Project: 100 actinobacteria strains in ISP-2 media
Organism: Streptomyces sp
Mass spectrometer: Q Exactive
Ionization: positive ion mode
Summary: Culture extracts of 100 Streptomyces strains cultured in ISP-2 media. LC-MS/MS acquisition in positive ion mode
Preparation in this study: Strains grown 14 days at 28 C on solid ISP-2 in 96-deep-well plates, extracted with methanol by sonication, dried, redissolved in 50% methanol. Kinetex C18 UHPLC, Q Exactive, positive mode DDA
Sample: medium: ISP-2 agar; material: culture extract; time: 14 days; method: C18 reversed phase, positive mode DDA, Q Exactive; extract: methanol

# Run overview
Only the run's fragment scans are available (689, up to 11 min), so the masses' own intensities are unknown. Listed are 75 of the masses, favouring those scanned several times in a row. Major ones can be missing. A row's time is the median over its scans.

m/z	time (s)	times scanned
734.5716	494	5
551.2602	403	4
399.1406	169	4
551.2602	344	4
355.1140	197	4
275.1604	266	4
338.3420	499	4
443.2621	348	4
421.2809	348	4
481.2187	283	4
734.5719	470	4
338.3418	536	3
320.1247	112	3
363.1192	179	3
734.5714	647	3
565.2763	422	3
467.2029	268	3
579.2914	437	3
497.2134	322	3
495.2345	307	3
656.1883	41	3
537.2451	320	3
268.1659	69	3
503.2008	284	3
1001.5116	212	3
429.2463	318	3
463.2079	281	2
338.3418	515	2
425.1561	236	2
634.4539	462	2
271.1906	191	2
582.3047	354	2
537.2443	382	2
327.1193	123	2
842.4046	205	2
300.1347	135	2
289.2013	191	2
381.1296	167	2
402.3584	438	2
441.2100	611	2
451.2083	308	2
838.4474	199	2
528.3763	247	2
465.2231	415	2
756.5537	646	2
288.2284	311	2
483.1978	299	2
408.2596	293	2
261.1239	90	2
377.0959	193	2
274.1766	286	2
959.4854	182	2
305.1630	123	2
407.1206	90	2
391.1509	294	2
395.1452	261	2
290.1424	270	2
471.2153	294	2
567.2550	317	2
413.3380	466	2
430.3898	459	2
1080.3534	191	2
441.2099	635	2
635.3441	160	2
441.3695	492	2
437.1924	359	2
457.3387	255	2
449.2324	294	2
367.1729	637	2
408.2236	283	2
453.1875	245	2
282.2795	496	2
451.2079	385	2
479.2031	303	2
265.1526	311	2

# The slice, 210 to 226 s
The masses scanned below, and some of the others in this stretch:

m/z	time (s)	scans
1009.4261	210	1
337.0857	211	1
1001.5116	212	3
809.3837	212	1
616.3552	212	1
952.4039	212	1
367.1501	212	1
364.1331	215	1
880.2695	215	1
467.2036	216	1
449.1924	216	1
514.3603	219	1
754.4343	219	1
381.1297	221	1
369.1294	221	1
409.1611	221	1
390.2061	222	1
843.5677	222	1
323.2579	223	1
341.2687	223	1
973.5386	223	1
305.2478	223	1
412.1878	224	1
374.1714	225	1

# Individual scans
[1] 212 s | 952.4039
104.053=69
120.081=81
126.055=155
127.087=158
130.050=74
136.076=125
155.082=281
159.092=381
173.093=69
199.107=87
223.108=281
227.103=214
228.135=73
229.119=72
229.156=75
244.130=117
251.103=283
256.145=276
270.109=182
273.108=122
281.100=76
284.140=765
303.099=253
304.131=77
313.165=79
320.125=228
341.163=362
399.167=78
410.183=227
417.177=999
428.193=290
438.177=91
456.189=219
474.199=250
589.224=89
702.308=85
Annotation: By mass alone: 159.092 C10H11N2+, 136.076 C8H10NO+, 130.050 C5H8NO3+, 127.087 C6H11N2O+, 126.055 C6H8NO2+, 120.081 C8H10N+. Commonly read as 159.092 (tryptophan immonium), though other structures fit.

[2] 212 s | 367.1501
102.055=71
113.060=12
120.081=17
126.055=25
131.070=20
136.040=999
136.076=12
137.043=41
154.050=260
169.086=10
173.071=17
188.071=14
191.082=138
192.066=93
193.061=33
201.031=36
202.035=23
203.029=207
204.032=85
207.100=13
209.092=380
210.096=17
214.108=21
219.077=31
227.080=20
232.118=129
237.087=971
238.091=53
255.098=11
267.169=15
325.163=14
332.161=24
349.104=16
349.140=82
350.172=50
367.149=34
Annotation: Tentative composition C17H23N2O7+. Estimated probability 0.84.
Fragment ions: 102.055 = C4H8NO2+; 136.040 = C7H6NO2+; 154.050 = C7H8NO3+; 191.082 = C10H11N2O2+ (C7H12O5 lost); 192.066 = C10H10NO3+ (C7H13NO4 lost); 209.092 = C10H13N2O3+ (C7H10O4 lost); 232.118 = C10H18NO5+ (C7H5NO2 lost); 237.087 = C11H13N2O4+ (C6H10O3 lost); 349.140 = C17H21N2O6+ (H2O lost); 367.149 = C17H23N2O7+ (precursor)

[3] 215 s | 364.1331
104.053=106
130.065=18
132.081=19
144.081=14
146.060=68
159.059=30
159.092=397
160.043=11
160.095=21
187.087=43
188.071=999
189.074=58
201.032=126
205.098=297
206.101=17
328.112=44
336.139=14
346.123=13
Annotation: Tentatively CSCCC(NC=O)C(=O)NC(Cc1c[nH]c2ccccc12)C(=O)O or a related isomer (C17H21N3O4S, [M+H]+). Estimated probability 0.59.
Fragment ions: 104.053 = C4H10NS+; 146.060 = C9H8NO+; 159.092 = C10H11N2+; 187.087 = C11H11N2O+ (C6H11NO3S lost); 188.071 = C11H10NO2+ (C6H12N2O2S lost); 205.098 = C11H13N2O2+ (C6H9NO2S lost); 328.112 = C17H18N3O2S+ (2 H2O lost)

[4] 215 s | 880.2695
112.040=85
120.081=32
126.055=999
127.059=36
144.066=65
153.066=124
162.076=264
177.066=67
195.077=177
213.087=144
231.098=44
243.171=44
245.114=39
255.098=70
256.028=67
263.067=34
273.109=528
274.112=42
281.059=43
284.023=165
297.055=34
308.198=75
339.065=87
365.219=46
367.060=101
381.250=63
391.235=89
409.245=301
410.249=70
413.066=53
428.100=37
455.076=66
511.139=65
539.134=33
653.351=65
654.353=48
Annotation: By mass alone: 144.066 C6H10NO3+, 126.055 C6H8NO2+, 112.040 C5H6NO2+.

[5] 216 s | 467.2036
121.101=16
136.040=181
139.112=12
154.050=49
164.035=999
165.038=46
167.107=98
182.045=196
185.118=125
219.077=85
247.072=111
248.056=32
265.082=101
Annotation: Tentative composition C22H31N2O9+. Another ion of the same compound would help confirm this. Estimated probability 0.64.
Fragment ions: 136.040 = C7H6NO2+; 154.050 = C7H8NO3+; 164.035 = C8H6NO3+; 167.107 = C10H15O2+; 182.045 = C8H8NO4+; 185.118 = C10H17O3+; 219.077 = C11H11N2O3+; 247.072 = C12H11N2O4+; 265.082 = C12H13N2O5+

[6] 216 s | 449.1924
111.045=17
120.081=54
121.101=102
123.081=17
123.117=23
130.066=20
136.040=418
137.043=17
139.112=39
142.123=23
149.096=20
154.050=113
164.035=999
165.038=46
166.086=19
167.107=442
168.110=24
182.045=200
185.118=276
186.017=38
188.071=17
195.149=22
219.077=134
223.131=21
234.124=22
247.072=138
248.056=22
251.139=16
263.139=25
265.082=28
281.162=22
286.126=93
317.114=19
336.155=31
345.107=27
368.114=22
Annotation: Ion C22H29N2O8+, likely [M+H]+ of C22H28N2O8; structure open. Estimated probability 0.93.
Fragment ions: 120.081 = C8H10N+; 121.101 = C9H13+; 136.040 = C7H6NO2+; 154.050 = C7H8NO3+; 164.035 = C8H6NO3+; 167.107 = C10H15O2+; 182.045 = C8H8NO4+; 185.118 = C10H17O3+; 219.077 = C11H11N2O3+; 247.072 = C12H11N2O4+

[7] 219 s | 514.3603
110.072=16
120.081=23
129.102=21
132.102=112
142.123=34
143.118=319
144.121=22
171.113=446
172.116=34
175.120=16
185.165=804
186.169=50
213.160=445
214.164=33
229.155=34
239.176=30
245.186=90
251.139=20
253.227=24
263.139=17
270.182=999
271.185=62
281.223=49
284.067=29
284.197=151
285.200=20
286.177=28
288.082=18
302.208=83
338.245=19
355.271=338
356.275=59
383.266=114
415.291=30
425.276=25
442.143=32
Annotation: Ion C25H48N5O6+, likely [M+H]+ of C25H47N5O6; structure open. Estimated probability 0.93.
Fragment ions: 132.102 = C6H14NO2+; 143.118 = C7H15N2O+; 171.113 = C8H15N2O2+; 185.165 = C10H21N2O+; 213.160 = C11H21N2O2+; 245.186 = C12H25N2O3+; 270.182 = C13H24N3O3+; 281.223 = C16H29N2O2+; 284.197 = C14H26N3O3+; 302.208 = C14H28N3O4+; 355.271 = C18H35N4O3+ (C7H13NO3 lost); 383.266 = C19H35N4O4+ (C6H13NO2 lost)

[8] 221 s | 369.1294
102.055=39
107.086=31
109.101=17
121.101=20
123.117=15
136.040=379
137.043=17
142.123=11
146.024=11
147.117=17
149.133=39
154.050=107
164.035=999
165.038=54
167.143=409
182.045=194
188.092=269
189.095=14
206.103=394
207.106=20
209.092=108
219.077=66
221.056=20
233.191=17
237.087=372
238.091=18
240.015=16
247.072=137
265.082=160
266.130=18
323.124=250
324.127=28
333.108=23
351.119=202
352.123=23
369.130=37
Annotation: Tentative composition C16H21N2O8+. Estimated probability 0.81.
Fragment ions: 136.040 = C7H6NO2+; 154.050 = C7H8NO3+; 164.035 = C8H6NO3+; 182.045 = C8H8NO4+ (C8H13NO4 lost); 188.092 = C8H14NO4+ (C8H7NO4 lost); 206.103 = C8H16NO5+ (C8H5NO3 lost); 209.092 = C10H13N2O3+ (C6H8O5 lost); 219.077 = C11H11N2O3+ (C5H10O5 lost); 237.087 = C11H13N2O4+ (C5H8O4 lost); 247.072 = C12H11N2O4+ (C4H10O4 lost); 265.082 = C12H13N2O5+ (C4H8O3 lost); 323.124 = C15H19N2O6+ (CH2O2 lost); 351.119 = C16H19N2O7+ (H2O lost); 369.130 = C16H21N2O8+ (precursor)

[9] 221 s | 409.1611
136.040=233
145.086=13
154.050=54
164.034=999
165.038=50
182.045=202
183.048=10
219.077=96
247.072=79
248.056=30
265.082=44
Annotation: Tentatively CCC1C(=O)OC(C)C(NC(=O)c2cccc(NC=O)c2O)C(=O)OC(C)C1O or a related isomer (C19H24N2O8, [M+H]+). Estimated probability 0.52. Likely class: Benzene and substituted derivatives.
Fragment ions: 136.040 = C7H6NO2+; 154.050 = C7H8NO3+; 164.034 = C8H6NO3+; 182.045 = C8H8NO4+; 219.077 = C11H11N2O3+ (C8H14O5 lost); 247.072 = C12H11N2O4+ (C7H14O4 lost); 265.082 = C12H13N2O5+ (C7H12O3 lost)
Candidates for C19H24N2O8 [M+H]+, with the chance of each: CCC1C(=O)OC(C)C(NC(=O)c2cccc(NC=O)c2O)C(=O)OC(C)C1O 0.36; CCC1OC(=O)C(NC(=O)c2cccc(NC=O)c2O)C(C)OC(=O)C(C)C1O (in silico) 0.03; not listed 0.61

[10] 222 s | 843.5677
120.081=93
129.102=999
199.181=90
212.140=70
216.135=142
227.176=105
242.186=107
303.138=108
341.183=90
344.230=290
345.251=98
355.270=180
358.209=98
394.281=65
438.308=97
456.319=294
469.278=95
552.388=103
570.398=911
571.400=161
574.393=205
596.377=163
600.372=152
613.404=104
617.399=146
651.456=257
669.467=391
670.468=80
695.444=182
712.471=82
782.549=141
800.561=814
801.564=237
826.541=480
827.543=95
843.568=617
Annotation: Precursor loses NH3 to 826.541, HNCO to 800.561. By mass alone: 129.102 C6H13N2O+, 120.081 C8H10N+.

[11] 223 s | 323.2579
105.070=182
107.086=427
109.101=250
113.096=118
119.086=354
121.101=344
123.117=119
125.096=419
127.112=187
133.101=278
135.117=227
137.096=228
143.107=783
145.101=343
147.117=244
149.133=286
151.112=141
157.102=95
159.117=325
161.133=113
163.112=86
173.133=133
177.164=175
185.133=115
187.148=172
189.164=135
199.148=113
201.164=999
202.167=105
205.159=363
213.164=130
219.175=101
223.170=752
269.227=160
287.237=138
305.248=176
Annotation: Composition C20H35O3+; not identified further. Estimated probability 1.00.
Fragment ions: 105.070 = C8H9+; 107.086 = C8H11+; 109.101 = C8H13+; 113.096 = C7H13O+; 119.086 = C9H11+; 121.101 = C9H13+; 123.117 = C9H15+; 125.096 = C8H13O+ (C12H22O2 lost); 127.112 = C8H15O+ (C12H20O2 lost); 133.101 = C10H13+ (C10H22O3 lost); 135.117 = C10H15+ (C10H20O3 lost); 137.096 = C9H13O+ (C11H22O2 lost); 143.107 = C8H15O2+ (C12H20O lost); 145.101 = C11H13+; 147.117 = C11H15+ (C9H20O3 lost); 149.133 = C11H17+ (C9H18O3 lost); 151.112 = C10H15O+ (C10H20O2 lost); 157.102 = C12H13+; 159.117 = C12H15+; 161.133 = C12H17+ (C8H18O3 lost); 163.112 = C11H15O+ (C9H20O2 lost); 173.133 = C13H17+; 177.164 = C13H21+ (C7H14O3 lost); 189.164 = C14H21+ (C6H14O3 lost); 205.159 = C14H21O+ (C6H14O2 lost); 219.175 = C15H23O+ (C5H12O2 lost); 223.170 = C14H23O2+ (C6H12O lost); 269.227 = C20H29+ (3 H2O lost); 287.237 = C20H31O+ (2 H2O lost); 305.248 = C20H33O2+ (H2O lost)

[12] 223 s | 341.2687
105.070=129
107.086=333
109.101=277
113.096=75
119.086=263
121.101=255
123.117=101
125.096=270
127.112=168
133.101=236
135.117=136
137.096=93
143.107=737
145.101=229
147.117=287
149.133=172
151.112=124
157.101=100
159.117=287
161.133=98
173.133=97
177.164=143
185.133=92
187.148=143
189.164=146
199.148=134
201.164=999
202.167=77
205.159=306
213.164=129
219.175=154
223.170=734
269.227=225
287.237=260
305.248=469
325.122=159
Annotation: Tentative composition C20H37O4+. Estimated probability 0.84.
Fragment ions: 105.070 = C8H9+; 107.086 = C8H11+; 109.101 = C8H13+; 113.096 = C7H13O+; 119.086 = C9H11+; 121.101 = C9H13+; 123.117 = C9H15+; 125.096 = C8H13O+; 127.112 = C8H15O+; 133.101 = C10H13+; 135.117 = C10H15+; 137.096 = C9H13O+; 143.107 = C8H15O2+ (C12H22O2 lost); 145.101 = C11H13+; 147.117 = C11H15+; 149.133 = C11H17+ (C9H20O4 lost); 151.112 = C10H15O+ (C10H22O3 lost); 157.101 = C12H13+; 159.117 = C12H15+; 161.133 = C12H17+; 173.133 = C13H17+; 177.164 = C13H21+ (C7H16O4 lost); 185.133 = C14H17+; 187.148 = C14H19+; 223.170 = C14H23O2+ (C6H14O2 lost); 269.227 = C20H29+; 287.237 = C20H31O+ (3 H2O lost); 305.248 = C20H33O2+ (2 H2O lost)

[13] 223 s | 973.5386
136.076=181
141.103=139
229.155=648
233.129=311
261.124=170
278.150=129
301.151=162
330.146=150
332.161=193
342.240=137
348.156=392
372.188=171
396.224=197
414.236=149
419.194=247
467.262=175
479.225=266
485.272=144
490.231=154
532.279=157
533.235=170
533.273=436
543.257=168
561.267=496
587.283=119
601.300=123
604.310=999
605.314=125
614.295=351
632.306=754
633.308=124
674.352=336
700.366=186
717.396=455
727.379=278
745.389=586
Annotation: By mass alone: 141.103 C7H13N2O+, 136.076 C8H10NO+. Commonly read as 136.076 (tyrosine immonium), though other structures fit.

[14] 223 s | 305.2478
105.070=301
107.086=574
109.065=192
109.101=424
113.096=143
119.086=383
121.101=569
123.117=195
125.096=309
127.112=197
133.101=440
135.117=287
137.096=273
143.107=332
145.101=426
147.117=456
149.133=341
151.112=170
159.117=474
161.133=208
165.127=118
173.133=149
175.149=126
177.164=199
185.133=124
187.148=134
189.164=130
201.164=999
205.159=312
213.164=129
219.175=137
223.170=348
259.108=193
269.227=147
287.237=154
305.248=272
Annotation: Composition C20H33O2+; not identified further. Estimated probability 1.00.
Fragment ions: 105.070 = C8H9+; 107.086 = C8H11+ (C12H22O2 lost); 109.065 = C7H9O+ (C13H24O lost); 109.101 = C8H13+ (C12H20O2 lost); 113.096 = C7H13O+ (C13H20O lost); 119.086 = C9H11+ (C11H22O2 lost); 121.101 = C9H13+ (C11H20O2 lost); 123.117 = C9H15+ (C11H18O2 lost); 125.096 = C8H13O+ (C12H20O lost); 127.112 = C8H15O+ (C12H18O lost); 133.101 = C10H13+ (C10H20O2 lost); 135.117 = C10H15+ (C10H18O2 lost); 137.096 = C9H13O+ (C11H20O lost); 143.107 = C8H15O2+ (C12H18 lost); 145.101 = C11H13+ (C9H20O2 lost); 147.117 = C11H15+ (C9H18O2 lost); 149.133 = C11H17+ (C9H16O2 lost); 151.112 = C10H15O+ (C10H18O lost); 159.117 = C12H15+ (C8H18O2 lost); 161.133 = C12H17+ (C8H16O2 lost); 165.127 = C11H17O+ (C9H16O lost); 173.133 = C13H17+ (C7H16O2 lost); 175.149 = C13H19+ (C7H14O2 lost); 177.164 = C13H21+ (C7H12O2 lost); 187.148 = C14H19+ (C6H14O2 lost); 189.164 = C14H21+ (C6H12O2 lost); 201.164 = C15H21+ (C5H12O2 lost); 205.159 = C14H21O+ (C6H12O lost); 219.175 = C15H23O+ (C5H10O lost); 223.170 = C14H23O2+ (C6H10 lost); 269.227 = C20H29+ (2 H2O lost); 287.237 = C20H31O+ (H2O lost); 305.248 = C20H33O2+ (precursor)

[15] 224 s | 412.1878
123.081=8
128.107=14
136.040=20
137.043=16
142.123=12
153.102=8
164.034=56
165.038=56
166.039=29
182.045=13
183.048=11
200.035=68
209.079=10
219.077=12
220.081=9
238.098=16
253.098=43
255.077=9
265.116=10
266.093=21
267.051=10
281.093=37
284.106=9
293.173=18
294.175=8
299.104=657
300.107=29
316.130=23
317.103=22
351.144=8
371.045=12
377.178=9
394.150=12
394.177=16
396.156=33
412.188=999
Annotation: Ion C17H31N3NaO5S+, likely [M+Na]+ of C17H31N3O5S; structure open. Another ion of the same compound would help confirm this. Estimated probability 0.88.
Fragment ions: 164.034 = C8H6NO3+; 200.035 = C6H11NNaO3S+; 253.098 = C10H18N2NaO2S+ (C7H13NO3 lost); 281.093 = C11H18N2NaO3S+ (C6H13NO2 lost); 299.104 = C11H20N2NaO4S+ (C6H11NO lost); 396.156 = C16H27N3NaO5S+ (CH4 lost); 412.188 = C17H31N3NaO5S+ (precursor)

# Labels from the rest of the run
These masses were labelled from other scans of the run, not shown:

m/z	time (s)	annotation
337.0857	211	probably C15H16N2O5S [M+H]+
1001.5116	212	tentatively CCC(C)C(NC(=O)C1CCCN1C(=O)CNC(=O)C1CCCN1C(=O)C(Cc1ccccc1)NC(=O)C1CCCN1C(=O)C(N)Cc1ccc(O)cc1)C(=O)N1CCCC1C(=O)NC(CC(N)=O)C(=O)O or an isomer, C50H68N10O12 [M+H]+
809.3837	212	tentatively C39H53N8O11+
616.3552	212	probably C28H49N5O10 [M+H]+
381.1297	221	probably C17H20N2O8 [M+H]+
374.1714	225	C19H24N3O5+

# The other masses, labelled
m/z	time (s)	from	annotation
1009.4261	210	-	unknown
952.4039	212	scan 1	unknown
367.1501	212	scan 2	tentatively C17H23N2O7+
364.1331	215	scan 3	tentatively CSCCC(NC=O)C(=O)NC(Cc1c[nH]c2ccccc12)C(=O)O or an isomer, C17H21N3O4S [M+H]+
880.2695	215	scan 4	unknown
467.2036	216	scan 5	tentatively C22H31N2O9+
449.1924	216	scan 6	probably C22H28N2O8 [M+H]+
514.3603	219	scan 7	probably C25H47N5O6 [M+H]+
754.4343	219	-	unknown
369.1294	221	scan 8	tentatively C16H21N2O8+
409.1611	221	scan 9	tentatively CCC1C(=O)OC(C)C(NC(=O)c2cccc(NC=O)c2O)C(=O)OC(C)C1O or an isomer, C19H24N2O8 [M+H]+
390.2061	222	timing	probably [M+H]+ of the molecule that gives 412.1878 (C17H31N3O5S)
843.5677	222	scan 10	unknown
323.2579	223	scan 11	C20H35O3+
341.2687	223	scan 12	tentatively C20H37O4+
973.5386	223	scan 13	unknown
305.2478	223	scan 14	C20H33O2+
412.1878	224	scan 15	probably C17H31N3O5S [M+Na]+

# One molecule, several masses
- At 224 s, 2 masses probably come from one molecule, C17H31N3O5S: 412.1878 [M+Na]+ and 390.2061 [M+H]+.